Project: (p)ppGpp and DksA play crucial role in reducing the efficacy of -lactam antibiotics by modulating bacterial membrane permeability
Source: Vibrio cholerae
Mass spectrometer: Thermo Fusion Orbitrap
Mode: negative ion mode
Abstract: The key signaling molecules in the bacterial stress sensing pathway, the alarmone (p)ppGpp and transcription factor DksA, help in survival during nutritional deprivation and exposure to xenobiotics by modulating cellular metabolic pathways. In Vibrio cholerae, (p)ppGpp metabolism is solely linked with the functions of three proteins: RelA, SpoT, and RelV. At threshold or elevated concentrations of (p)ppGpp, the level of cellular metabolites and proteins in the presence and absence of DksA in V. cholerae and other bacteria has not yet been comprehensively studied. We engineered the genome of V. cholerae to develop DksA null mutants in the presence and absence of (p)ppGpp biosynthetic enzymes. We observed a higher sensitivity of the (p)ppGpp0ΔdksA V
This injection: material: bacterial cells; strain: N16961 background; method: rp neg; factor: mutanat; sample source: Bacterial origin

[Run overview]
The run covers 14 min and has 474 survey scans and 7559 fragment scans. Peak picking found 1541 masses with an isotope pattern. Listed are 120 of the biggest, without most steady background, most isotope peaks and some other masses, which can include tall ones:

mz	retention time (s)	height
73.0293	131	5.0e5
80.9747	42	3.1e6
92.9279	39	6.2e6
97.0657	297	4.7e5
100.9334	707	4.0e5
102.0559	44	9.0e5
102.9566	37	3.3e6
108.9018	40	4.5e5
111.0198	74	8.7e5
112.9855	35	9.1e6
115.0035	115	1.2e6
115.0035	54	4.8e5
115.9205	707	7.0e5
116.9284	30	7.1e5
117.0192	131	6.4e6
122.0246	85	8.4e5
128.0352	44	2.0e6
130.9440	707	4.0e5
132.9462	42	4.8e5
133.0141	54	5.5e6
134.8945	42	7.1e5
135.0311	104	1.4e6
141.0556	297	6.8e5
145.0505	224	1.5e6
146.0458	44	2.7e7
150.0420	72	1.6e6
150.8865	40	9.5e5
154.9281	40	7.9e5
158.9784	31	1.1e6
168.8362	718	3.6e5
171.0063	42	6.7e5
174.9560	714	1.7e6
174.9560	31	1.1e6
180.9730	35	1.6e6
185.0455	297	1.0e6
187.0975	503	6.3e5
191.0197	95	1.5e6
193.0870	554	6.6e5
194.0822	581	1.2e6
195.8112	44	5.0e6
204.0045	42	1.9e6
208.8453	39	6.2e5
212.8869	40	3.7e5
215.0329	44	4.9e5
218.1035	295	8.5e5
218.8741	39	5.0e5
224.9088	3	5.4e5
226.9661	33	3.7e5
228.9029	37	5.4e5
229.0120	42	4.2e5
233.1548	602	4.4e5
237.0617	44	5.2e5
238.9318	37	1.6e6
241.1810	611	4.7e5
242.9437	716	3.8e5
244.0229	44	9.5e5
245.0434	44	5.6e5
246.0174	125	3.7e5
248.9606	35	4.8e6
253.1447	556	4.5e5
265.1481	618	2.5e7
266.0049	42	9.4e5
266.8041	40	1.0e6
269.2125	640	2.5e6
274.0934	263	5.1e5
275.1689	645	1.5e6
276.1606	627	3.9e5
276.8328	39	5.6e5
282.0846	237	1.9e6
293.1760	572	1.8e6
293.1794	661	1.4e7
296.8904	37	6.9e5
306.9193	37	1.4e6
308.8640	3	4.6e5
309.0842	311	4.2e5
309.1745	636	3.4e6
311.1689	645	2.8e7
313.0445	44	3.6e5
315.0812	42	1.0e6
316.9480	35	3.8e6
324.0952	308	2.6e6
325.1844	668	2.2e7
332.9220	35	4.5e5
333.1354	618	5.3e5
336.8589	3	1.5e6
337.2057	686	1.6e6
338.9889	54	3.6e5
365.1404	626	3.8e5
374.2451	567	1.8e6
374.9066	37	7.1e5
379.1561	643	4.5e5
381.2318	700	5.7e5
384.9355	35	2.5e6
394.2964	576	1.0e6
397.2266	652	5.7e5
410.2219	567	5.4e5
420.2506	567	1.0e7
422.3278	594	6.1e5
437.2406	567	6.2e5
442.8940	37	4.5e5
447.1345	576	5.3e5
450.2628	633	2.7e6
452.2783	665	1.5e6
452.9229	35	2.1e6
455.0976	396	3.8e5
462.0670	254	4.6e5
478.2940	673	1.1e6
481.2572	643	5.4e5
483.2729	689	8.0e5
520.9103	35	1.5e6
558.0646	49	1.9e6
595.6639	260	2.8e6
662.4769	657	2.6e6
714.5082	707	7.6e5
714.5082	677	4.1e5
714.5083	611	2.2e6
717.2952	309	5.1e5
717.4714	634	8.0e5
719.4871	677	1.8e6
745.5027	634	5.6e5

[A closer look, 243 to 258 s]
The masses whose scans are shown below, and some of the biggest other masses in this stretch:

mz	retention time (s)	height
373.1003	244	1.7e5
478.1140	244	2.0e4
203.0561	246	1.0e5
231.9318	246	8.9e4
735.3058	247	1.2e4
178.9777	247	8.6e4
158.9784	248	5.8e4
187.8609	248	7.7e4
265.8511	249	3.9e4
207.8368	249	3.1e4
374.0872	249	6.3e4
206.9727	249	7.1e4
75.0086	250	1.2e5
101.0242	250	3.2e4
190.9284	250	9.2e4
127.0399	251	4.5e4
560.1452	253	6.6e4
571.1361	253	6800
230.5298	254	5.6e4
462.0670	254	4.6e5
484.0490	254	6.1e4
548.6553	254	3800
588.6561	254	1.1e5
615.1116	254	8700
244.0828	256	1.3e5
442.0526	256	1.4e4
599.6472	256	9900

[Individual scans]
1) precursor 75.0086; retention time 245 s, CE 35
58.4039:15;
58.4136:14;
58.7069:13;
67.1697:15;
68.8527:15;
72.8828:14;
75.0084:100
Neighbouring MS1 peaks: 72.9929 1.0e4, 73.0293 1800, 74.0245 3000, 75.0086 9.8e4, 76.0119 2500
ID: Ion formula C2H3O3-; adduct and structure open. A better scan would help confirm this.

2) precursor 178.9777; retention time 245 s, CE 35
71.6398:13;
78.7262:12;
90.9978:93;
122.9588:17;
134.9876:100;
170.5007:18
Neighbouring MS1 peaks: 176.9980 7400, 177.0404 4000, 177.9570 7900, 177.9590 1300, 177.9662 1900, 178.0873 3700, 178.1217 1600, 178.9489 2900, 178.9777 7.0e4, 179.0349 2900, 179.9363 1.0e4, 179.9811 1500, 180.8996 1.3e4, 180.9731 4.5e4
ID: Reads as inorganic or metal-containing ion. A better scan would help confirm this.

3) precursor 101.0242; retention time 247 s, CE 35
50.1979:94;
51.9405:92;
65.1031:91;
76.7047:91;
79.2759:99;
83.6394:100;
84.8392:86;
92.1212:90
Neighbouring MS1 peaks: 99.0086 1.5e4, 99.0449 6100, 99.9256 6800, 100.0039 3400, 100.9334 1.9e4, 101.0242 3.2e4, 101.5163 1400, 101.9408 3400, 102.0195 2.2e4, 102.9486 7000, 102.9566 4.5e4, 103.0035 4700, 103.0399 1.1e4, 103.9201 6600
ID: Best ion formula, uncertain: C4H5O3-. May be an in-source fragment. Some main peaks are unassigned, so the spectrum may be mixed.

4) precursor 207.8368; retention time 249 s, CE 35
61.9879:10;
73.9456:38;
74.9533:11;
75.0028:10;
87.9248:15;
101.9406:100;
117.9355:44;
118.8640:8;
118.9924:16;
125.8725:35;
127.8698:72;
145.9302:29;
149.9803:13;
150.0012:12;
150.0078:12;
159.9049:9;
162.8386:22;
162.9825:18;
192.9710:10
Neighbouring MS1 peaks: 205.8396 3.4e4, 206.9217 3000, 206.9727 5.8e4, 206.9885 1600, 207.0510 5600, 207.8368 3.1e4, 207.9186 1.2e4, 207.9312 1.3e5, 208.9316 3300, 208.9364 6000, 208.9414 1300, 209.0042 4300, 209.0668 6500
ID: Reads as inorganic or metal-containing ion. The spectrum may be mixed.

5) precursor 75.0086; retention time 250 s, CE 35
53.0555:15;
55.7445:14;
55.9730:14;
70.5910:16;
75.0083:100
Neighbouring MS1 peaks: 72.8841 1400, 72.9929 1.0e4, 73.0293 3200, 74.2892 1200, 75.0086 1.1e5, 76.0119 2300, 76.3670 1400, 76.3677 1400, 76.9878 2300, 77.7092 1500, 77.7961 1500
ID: Ion formula C2H3O3-; adduct and structure open. A better scan would help confirm this.

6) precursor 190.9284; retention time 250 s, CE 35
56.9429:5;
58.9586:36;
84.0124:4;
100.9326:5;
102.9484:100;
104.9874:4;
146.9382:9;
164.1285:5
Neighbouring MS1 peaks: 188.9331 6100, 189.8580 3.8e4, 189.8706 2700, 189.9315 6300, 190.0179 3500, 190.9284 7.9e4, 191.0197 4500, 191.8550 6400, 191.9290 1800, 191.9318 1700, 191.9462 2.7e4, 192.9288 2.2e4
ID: Reads as inorganic or metal-containing ion.

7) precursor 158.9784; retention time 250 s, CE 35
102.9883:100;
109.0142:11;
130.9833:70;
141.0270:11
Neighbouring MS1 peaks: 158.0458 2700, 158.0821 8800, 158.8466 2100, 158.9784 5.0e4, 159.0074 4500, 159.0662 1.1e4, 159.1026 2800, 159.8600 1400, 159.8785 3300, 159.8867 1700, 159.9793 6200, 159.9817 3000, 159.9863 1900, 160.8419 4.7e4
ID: Likely magnesium adduct ion: MgC3H3O6-. A better scan would help confirm this.

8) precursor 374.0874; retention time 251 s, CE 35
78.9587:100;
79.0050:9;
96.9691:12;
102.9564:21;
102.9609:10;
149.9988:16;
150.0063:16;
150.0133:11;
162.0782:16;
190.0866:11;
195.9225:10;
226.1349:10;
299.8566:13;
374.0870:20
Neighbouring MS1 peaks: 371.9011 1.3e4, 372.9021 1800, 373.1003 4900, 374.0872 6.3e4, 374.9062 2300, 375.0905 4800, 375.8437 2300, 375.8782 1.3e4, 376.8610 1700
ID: Likely formula C12H18N5O7P ([M-H]-, ion C12H17N5O7P-). Likely class: Purine nucleotides. A better scan would help confirm this.
Structure candidates for C12H18N5O7P [M-H]-, most likely first:
- CCNc1ncnc2c1ncn2C1OC(COP(=O)(O)O)C(O)C1O (in silico) 13%
- CN(C)c1ncnc2c1ncn2C1OC(CO)C(OP(=O)(O)O)C1O 7%
- N(6),N(6)-dimethyl-AMP, CN(C)c1ncnc2c1ncn2C1OC(COP(=O)(O)O)C(O)C1O 6%
- none of these 74%
Fragment ions:
- 78.9587 O3P-
- 96.9691 H2O4P-
- 162.0782 C7H8N5-
- 374.0870 precursor

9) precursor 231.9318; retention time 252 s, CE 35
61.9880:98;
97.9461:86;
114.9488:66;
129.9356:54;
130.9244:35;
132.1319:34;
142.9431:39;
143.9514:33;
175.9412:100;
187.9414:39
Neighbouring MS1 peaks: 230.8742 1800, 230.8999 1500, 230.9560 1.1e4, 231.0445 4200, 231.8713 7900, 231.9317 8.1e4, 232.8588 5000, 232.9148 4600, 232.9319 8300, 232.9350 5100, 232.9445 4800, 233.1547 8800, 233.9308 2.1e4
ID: Reads as inorganic or metal-containing ion.

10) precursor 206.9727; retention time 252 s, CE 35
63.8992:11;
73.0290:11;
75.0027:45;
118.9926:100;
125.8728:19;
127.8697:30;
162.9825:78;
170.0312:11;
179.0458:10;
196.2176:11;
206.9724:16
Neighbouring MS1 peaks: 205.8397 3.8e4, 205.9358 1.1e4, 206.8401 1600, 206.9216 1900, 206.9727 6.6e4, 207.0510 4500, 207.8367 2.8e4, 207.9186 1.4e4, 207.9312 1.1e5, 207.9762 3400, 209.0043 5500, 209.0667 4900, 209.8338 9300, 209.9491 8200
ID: Reads as inorganic or metal-containing ion. A better scan would help confirm this.

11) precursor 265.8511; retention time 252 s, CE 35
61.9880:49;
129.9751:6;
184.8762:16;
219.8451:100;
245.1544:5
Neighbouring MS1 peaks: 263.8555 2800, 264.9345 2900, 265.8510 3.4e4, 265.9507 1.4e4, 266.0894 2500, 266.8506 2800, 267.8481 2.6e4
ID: Reads as inorganic or metal-containing ion.

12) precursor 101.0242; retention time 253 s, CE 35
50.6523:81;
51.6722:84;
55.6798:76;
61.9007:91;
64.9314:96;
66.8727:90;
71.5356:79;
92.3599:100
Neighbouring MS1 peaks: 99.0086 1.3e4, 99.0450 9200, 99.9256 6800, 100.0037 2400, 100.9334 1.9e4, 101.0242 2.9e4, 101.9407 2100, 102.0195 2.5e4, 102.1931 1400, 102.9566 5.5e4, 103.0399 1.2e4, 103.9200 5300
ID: Best ion formula, uncertain: C4H5O3-. May be an in-source fragment. Some main peaks are unassigned, so the spectrum may be mixed.

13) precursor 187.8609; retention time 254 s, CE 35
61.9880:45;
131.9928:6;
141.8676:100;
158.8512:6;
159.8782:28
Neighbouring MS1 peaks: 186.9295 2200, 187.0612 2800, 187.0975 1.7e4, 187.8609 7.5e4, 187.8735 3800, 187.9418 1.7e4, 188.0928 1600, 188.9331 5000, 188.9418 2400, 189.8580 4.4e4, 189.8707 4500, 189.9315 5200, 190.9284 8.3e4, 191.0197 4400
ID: Reads as inorganic or metal-containing ion.

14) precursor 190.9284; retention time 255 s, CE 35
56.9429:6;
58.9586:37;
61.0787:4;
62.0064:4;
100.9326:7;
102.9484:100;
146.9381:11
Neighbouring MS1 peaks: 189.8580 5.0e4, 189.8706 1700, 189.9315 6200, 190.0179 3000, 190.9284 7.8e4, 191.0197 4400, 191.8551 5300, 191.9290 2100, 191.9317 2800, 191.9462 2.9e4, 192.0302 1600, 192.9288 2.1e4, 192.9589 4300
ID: Reads as inorganic or metal-containing ion.

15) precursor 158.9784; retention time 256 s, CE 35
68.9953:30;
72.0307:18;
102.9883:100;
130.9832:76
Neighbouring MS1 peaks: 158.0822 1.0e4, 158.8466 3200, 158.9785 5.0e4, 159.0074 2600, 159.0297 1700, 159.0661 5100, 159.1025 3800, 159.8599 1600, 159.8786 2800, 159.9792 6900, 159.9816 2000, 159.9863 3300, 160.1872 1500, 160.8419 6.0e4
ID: Likely magnesium adduct ion: MgC3H3O6-. A better scan would help confirm this.

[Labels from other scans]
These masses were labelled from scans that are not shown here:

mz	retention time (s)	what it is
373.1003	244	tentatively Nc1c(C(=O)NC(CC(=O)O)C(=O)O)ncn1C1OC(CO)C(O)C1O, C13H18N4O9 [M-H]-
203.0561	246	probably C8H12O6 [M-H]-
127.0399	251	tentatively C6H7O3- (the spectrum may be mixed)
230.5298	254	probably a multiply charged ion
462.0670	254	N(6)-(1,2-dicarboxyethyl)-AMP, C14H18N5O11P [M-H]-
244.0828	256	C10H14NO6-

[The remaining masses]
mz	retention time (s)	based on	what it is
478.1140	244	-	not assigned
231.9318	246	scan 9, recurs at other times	probably an inorganic or metal-containing ion (perhaps background, or a peak's tail)
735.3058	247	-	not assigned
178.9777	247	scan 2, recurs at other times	probably an inorganic or metal-containing ion (perhaps background, or a peak's tail)
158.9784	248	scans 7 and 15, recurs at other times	probably a magnesium adduct ion (perhaps background, or a peak's tail)
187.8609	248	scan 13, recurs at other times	probably an inorganic or metal-containing ion (perhaps background, or a peak's tail)
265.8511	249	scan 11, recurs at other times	probably an inorganic or metal-containing ion (perhaps background, or a peak's tail)
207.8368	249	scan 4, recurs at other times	probably an inorganic or metal-containing ion (perhaps background, or a peak's tail)
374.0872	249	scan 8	probably C12H18N5O7P [M-H]-
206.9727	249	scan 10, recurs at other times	probably an inorganic or metal-containing ion (perhaps background, or a peak's tail)
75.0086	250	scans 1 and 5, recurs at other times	probably C2H3O3- (perhaps background, or a peak's tail)
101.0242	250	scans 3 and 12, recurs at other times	tentatively C4H5O3- (the spectrum may be mixed) (perhaps background, or a peak's tail)
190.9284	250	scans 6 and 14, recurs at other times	probably an inorganic or metal-containing ion (perhaps background, or a peak's tail)
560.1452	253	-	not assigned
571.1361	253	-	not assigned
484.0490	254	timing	probably [M+Na-2H]- of the molecule that gives 462.0670 (N(6)-(1,2-dicarboxyethyl)-AMP)
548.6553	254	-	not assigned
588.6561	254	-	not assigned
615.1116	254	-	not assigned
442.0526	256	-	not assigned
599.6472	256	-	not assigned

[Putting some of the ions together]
- At 254 s, 2 masses probably come from one molecule, N(6)-(1,2-dicarboxyethyl)-AMP (C14H18N5O11P): 462.0670 [M-H]- and 484.0490 [M+Na-2H]-.